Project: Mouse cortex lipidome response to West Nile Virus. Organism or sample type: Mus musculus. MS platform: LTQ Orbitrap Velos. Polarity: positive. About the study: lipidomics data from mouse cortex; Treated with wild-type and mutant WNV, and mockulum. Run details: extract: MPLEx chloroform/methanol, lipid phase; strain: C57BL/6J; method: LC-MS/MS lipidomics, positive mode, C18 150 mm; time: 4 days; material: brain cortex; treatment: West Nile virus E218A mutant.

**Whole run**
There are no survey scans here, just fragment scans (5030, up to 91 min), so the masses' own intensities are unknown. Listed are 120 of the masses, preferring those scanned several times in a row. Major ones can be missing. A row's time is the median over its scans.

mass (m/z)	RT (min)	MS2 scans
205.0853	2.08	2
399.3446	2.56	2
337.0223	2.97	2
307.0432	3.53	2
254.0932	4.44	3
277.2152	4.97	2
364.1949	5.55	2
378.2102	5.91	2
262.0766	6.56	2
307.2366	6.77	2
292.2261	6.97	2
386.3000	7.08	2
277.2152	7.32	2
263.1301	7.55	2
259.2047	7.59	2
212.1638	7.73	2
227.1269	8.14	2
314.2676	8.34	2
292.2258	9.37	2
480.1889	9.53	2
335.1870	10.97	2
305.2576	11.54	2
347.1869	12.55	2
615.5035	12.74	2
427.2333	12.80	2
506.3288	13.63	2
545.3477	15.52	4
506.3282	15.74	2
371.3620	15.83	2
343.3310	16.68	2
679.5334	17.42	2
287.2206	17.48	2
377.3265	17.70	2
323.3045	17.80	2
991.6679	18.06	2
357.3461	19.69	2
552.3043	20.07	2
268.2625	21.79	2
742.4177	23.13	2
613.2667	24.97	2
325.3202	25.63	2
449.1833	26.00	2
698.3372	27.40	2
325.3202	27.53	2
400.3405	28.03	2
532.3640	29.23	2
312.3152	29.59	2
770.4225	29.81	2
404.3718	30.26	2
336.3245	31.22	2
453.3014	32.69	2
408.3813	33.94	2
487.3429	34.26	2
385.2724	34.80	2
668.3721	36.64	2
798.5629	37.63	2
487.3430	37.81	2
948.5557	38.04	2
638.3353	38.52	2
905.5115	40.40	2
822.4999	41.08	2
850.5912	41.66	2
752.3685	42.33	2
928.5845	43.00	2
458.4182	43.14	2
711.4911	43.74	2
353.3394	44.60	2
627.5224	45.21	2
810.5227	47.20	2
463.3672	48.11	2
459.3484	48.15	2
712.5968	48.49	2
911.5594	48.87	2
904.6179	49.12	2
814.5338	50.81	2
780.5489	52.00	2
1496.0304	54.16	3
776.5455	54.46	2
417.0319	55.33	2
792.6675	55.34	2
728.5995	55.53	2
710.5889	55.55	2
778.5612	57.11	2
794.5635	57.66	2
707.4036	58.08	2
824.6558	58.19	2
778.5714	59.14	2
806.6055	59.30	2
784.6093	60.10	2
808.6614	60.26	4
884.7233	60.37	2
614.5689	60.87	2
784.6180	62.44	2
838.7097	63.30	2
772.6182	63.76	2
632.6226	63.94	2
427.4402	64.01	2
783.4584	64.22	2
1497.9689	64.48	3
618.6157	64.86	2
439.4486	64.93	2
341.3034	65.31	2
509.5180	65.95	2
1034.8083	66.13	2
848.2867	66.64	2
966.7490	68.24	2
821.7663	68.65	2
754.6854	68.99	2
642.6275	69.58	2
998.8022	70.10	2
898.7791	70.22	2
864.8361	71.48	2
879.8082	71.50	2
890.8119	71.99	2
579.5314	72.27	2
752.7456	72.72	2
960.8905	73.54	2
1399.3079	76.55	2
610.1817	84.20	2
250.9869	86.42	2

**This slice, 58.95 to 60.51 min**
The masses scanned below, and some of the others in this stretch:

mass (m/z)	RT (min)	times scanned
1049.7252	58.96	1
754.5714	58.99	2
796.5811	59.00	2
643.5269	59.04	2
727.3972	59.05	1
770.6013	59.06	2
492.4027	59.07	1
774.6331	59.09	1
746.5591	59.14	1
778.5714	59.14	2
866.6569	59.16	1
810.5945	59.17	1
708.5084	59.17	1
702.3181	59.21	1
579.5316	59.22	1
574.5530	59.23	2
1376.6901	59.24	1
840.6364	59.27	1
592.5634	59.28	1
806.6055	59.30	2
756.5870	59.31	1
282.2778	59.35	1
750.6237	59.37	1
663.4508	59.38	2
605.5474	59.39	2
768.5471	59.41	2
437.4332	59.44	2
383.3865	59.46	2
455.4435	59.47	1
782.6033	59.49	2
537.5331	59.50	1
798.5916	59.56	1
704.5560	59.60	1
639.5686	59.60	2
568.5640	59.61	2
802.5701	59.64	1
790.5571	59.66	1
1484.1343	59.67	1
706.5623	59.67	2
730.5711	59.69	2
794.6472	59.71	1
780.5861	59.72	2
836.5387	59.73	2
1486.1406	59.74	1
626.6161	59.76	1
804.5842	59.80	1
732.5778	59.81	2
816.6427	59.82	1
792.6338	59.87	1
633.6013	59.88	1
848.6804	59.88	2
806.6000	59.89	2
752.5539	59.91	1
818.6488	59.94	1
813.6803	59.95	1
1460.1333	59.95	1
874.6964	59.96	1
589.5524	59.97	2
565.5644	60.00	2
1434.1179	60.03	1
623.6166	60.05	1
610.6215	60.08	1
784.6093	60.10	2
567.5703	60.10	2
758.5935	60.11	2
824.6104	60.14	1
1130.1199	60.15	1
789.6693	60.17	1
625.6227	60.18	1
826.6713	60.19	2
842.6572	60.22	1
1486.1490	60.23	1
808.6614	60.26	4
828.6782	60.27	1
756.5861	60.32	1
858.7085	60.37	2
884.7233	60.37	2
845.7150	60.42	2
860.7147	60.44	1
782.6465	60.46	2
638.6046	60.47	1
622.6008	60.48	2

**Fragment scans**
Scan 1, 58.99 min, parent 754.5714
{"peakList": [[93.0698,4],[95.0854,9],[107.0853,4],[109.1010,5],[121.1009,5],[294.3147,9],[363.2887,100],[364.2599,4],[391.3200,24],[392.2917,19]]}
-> The ion is C43H81NO7P+. Likely class: Glycerophospholipids.
Assigned peaks: 392.2917 C20H43NO4P+; 391.3200 C25H43O3+; 364.2599 C18H39NO4P+; 363.2887 C23H39O3+; 294.3147 C20H40N+; 121.1009 C9H13+; 109.1010 C8H13+; 107.0853 C8H11+; 95.0854 C7H11+; 93.0698 C7H9+

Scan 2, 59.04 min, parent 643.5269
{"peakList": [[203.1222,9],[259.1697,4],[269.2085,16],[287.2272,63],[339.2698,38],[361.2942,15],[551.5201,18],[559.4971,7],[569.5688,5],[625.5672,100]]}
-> The ion is C41H71O5+. This scan alone may not settle the call. Much of the strong signal is not assigned to this ion.

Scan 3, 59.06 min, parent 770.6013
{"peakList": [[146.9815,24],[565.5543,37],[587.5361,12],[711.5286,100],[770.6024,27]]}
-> Tentative composition C42H86NNaO7P+.
Assigned peaks: 770.6024 precursor; 711.5286 C39H77NaO7P+ (loss of C3H9N); 565.5543 C37H73O3+; 146.9815 C2H5NaO4P+

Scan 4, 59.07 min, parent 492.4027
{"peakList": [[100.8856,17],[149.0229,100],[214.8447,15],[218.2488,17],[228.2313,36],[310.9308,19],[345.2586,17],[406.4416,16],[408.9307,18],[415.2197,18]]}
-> Tentative composition C30H54NO4+.

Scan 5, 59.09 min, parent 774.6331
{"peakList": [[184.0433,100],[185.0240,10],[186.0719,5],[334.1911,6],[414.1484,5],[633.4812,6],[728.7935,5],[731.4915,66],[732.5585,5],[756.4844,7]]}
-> Tentative composition C44H89NO7P+.
Assigned peaks: 633.4812 C35H70O7P+

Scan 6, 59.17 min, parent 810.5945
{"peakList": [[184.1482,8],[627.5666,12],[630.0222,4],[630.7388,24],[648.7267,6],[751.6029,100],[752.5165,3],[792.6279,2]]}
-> Tentative composition C46H85NO8P+. This scan alone may not settle the call.

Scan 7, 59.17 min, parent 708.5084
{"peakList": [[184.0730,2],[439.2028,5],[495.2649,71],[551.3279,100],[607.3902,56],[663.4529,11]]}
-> Mass differences fit C2H7N to 663.4529. Candidate ion formulas, none certain: C44H71NO4P+ 0.14.

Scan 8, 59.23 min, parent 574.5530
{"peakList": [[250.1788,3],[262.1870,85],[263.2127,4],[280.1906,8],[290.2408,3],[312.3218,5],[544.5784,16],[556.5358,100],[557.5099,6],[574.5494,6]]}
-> The ion is C38H72NO2+. This scan alone may not settle the call. Much of the strong signal is not assigned to this ion.

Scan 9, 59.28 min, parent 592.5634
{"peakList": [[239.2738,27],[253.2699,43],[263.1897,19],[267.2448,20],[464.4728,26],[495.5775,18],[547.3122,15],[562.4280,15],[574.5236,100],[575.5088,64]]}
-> Tentative composition C38H74NO3+. This scan alone may not settle the call.

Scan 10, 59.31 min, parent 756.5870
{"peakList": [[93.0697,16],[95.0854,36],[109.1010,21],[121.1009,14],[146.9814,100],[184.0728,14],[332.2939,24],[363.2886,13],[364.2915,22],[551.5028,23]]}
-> The ion is C43H83NO7P+.
Assigned peaks: 551.5028 C35H67O4+; 363.2886 C23H39O3+; 332.2939 C22H38NO+; 184.0728 C5H15NO4P+; 121.1009 C9H13+; 109.1010 C8H13+; 95.0854 C7H11+; 93.0697 C7H9+

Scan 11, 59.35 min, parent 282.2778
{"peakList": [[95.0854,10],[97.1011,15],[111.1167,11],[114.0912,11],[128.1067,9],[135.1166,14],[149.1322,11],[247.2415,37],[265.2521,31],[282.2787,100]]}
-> Tentatively the lipid FA 18:1 amide (C18H35NO, [M+H]+).
Assigned peaks: 282.2787 precursor; 265.2521 C18H33O+ (loss of NH3); 247.2415 C18H31+ (loss of H2O + NH3); 149.1322 C11H17+; 135.1166 C10H15+; 128.1067 C7H14NO+; 114.0912 C6H12NO+; 111.1167 C8H15+; 97.1011 C7H13+; 95.0854 C7H11+

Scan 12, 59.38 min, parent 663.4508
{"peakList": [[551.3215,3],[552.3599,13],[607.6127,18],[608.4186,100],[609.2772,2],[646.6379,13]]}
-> The ion is C42H64O4P+. This scan alone may not settle the call.

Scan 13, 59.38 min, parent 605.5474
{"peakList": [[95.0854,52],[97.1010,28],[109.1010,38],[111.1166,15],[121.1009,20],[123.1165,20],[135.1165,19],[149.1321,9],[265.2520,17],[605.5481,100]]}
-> The ion is C39H73O4+.
Assigned peaks: 605.5481 precursor; 265.2520 C18H33O+; 149.1321 C11H17+; 135.1165 C10H15+; 123.1165 C9H15+; 121.1009 C9H13+; 111.1166 C8H15+; 109.1010 C8H13+; 97.1010 C7H13+; 95.0854 C7H11+

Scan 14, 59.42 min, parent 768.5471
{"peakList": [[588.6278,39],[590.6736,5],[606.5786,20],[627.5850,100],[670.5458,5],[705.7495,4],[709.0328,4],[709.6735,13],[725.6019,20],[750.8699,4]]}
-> [M+Na]+ of PE 36:1, C41H80NO8P. This scan alone may not settle the call.
Assigned peaks: 627.5850 C39H80O3P+

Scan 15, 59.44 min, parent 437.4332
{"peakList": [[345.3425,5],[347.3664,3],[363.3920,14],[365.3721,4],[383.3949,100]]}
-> Tentative composition C29H57O2+. Another ion of the same compound would help confirm this. Much of the strong signal is not assigned to this ion.

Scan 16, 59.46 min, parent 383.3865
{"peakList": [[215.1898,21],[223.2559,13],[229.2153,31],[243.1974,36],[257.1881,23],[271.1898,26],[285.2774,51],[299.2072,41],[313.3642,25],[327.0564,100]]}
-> Tentative composition C25H51O2+. Much of the strong signal is not assigned to this ion.

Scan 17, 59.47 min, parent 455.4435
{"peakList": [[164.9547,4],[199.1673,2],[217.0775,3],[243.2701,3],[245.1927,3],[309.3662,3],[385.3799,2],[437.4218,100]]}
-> Tentative composition C29H59O3+. This scan alone may not settle the call.

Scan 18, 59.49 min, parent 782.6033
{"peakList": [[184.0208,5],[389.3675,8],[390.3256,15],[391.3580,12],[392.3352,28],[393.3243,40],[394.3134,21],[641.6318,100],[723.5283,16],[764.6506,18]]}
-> Tentative composition C45H85NO7P+. This scan alone may not settle the call.

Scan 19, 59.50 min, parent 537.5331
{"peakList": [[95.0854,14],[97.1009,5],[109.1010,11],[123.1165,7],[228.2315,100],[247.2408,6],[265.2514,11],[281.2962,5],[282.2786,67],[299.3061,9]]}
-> Likely formula C34H68N2O2 ([M+H]+, ion C34H69N2O2+).
Assigned peaks: 299.3061 C18H39N2O+; 282.2786 C18H36NO+; 265.2514 C18H33O+; 247.2408 C18H31+; 228.2315 C14H30NO+; 123.1165 C9H15+; 109.1010 C8H13+; 97.1009 C7H13+; 95.0854 C7H11+

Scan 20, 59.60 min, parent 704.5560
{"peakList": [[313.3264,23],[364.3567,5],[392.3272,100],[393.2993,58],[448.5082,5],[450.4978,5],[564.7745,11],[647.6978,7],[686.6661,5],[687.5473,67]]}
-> Probably PE O-34:1, C39H78NO7P, as [M+H]+. This scan alone may not settle the call.
Assigned peaks: 392.3272 C21H47NO3P+; 364.3567 C24H46NO+

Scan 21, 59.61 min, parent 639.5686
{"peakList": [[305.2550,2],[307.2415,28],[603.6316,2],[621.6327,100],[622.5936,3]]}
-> Tentative composition C43H75O3+. This scan alone may not settle the call. Much of the strong signal is not assigned to this ion.

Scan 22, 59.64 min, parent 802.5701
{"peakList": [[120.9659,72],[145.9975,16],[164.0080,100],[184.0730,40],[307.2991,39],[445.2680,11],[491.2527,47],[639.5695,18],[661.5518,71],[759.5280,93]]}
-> Tentative composition C45H82NNaO7P+. Likely class: Glycerophospholipids.
Assigned peaks: 759.5280 C43H77NaO7P+ (loss of C2H5N); 661.5518 C43H74NaO3+; 491.2527 C25H41NaO6P+; 445.2680 C21H43NaO6P+; 307.2991 C21H39O+; 164.0080 C2H8NNaO4P+; 145.9975 C2H6NNaO3P+

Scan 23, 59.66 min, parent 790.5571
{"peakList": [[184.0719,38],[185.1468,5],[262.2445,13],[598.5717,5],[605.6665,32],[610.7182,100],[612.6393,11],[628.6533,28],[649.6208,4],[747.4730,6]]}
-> Tentative composition C42H81NO10P+. Much of the strong signal is not assigned to this ion.

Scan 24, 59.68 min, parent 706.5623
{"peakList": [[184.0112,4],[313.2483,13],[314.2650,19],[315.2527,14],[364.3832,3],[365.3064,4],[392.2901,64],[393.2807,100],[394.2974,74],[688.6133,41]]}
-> Tentative composition C39H79NO7P+. What was isolated is the M+2 isotope of that ion.

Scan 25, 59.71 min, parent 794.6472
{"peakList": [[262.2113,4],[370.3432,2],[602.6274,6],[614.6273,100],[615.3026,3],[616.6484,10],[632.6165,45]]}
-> The ion is C47H88NO8+. This scan alone may not settle the call.

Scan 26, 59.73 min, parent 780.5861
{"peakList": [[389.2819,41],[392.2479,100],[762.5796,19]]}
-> The ion is C45H83NO7P+. This scan alone may not settle the call.
Assigned peaks: 762.5796 C45H81NO6P+ (loss of H2O)

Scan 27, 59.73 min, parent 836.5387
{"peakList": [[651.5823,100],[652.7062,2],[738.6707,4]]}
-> The ion is C46H79NO10P+. This scan alone may not settle the call.

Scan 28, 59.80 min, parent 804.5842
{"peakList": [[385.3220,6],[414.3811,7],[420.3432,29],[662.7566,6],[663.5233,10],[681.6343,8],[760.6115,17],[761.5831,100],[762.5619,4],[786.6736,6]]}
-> Tentative composition C47H83NO7P+. This scan alone may not settle the call.
Assigned peaks: 761.5831 C46H82O6P+ (loss of HNCO)

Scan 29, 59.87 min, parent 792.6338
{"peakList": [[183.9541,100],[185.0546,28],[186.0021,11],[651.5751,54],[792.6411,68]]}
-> Tentative composition C44H89NO8P+. What was isolated is the M+2 isotope of that ion.

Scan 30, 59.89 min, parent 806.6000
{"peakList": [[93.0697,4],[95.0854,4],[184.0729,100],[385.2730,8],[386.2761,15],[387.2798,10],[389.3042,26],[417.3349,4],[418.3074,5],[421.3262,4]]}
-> Tentative composition C47H85NO7P+.
Assigned peaks: 418.3074 C22H45NO4P+; 389.3042 C25H41O3+; 385.2730 C25H37O3+; 184.0729 C5H15NO4P+

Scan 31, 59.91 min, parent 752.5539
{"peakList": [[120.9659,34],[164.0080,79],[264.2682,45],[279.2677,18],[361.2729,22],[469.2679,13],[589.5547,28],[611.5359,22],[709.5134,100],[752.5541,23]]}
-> Tentatively the lipid PE 38:3 (C43H80NO8P, [M+H-H2O]+). This scan alone may not settle the call.
Assigned peaks: 752.5541 precursor; 709.5134 C41H74O7P+ (loss of C2H5N); 611.5359 C41H71O3+; 589.5547 C39H73O3+; 361.2729 C23H37O3+; 279.2677 C19H35O+; 264.2682 C18H34N+

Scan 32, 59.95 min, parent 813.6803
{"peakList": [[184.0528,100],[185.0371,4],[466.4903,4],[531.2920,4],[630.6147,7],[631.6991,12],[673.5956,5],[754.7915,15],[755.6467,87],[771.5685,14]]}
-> Tentative composition C47H94N2O6P+. This scan alone may not settle the call.

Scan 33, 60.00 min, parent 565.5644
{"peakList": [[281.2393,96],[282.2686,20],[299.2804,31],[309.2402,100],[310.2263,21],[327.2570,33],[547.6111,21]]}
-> The ion is C36H73N2O2+. This scan alone may not settle the call. Much of the strong signal is not assigned to this ion.

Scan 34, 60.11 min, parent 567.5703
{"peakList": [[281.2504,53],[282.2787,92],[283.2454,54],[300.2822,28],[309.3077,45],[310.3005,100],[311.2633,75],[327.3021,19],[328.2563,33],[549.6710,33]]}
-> Tentative composition C36H73N2O2+. What was isolated is the M+2 isotope of that ion.

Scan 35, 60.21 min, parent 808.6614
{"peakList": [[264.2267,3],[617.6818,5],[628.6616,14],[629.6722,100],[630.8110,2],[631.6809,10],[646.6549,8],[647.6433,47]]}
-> The ion is C48H90NO8+. This scan alone may not settle the call.

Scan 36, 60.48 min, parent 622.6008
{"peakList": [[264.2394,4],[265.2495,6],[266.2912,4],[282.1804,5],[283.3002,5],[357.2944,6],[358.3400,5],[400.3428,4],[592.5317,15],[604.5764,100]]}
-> Likely inorganic or metal-containing ion. This scan alone may not settle the call.

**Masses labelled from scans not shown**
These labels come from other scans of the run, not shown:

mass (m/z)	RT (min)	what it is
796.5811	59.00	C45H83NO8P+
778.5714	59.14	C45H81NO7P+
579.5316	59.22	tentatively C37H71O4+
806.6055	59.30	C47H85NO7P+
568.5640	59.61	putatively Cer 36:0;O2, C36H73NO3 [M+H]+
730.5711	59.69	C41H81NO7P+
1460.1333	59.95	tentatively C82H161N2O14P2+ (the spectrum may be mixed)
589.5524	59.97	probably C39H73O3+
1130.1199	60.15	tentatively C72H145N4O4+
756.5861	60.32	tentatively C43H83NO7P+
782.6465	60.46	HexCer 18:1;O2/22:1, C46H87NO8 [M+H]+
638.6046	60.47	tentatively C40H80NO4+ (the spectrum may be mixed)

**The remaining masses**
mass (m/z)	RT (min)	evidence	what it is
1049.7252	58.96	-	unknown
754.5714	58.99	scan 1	C43H81NO7P+
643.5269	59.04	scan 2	probably C41H71O5+ (the spectrum may be mixed)
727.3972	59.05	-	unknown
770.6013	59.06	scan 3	tentatively C42H86NNaO7P+
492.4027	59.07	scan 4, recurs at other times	tentatively C30H54NO4+ (perhaps background, or a peak's tail)
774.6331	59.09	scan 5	tentatively C44H89NO7P+
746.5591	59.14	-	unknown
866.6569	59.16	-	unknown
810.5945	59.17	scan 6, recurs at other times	tentatively C46H85NO8P+ (perhaps background, or a peak's tail)
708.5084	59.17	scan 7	unknown
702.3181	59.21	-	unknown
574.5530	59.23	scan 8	probably C38H72NO2+ (the spectrum may be mixed)
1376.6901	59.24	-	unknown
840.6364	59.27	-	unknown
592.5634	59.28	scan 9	tentatively C38H74NO3+
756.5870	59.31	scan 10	C43H83NO7P+
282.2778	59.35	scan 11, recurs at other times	tentatively FA 18:1 amide, C18H35NO [M+H]+, usually a lab contaminant (perhaps background, or a peak's tail)
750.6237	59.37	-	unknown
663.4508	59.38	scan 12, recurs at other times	probably C42H64O4P+ (perhaps background, or a peak's tail)
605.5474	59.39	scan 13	C39H73O4+
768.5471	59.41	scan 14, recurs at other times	likely PE 36:1, C41H80NO8P [M+Na]+ (perhaps background, or a peak's tail)
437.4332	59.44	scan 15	tentatively C29H57O2+ (the spectrum may be mixed)
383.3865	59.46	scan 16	tentatively C25H51O2+ (the spectrum may be mixed)
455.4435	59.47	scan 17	tentatively C29H59O3+
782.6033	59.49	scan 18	tentatively C45H85NO7P+
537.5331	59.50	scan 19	probably C34H68N2O2 [M+H]+
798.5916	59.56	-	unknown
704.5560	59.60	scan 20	likely PE O-34:1, C39H78NO7P [M+H]+
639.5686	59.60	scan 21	tentatively C43H75O3+ (the spectrum may be mixed)
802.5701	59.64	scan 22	tentatively C45H82NNaO7P+
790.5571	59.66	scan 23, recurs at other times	tentatively C42H81NO10P+ (the spectrum may be mixed) (perhaps background, or a peak's tail)
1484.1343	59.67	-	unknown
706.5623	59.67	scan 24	perhaps an isotope peak of C39H79NO7P+
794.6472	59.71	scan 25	probably C47H88NO8+
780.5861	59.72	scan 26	probably C45H83NO7P+
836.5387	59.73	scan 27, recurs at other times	probably C46H79NO10P+ (perhaps background, or a peak's tail)
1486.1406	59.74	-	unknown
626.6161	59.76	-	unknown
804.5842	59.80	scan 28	tentatively C47H83NO7P+
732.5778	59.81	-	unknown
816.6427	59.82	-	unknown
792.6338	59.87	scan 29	perhaps an isotope peak of C44H89NO8P+
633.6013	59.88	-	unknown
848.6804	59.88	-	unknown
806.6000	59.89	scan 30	tentatively C47H85NO7P+
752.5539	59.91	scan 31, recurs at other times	tentatively PE 38:3, C43H80NO8P [M+H-H2O]+ (perhaps background, or a peak's tail)
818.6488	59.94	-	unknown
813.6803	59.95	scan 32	tentatively C47H94N2O6P+
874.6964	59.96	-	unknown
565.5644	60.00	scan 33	probably C36H73N2O2+ (the spectrum may be mixed)
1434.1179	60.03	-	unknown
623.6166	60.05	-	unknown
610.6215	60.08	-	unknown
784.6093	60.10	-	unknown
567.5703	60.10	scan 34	perhaps an isotope peak of C36H73N2O2+
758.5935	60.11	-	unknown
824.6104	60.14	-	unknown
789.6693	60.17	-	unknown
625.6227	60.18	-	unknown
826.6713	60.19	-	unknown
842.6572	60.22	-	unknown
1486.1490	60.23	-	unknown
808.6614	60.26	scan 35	probably C48H90NO8+
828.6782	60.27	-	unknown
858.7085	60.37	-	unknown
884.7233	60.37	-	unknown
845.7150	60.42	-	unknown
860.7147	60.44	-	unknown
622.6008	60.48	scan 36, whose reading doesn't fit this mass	unknown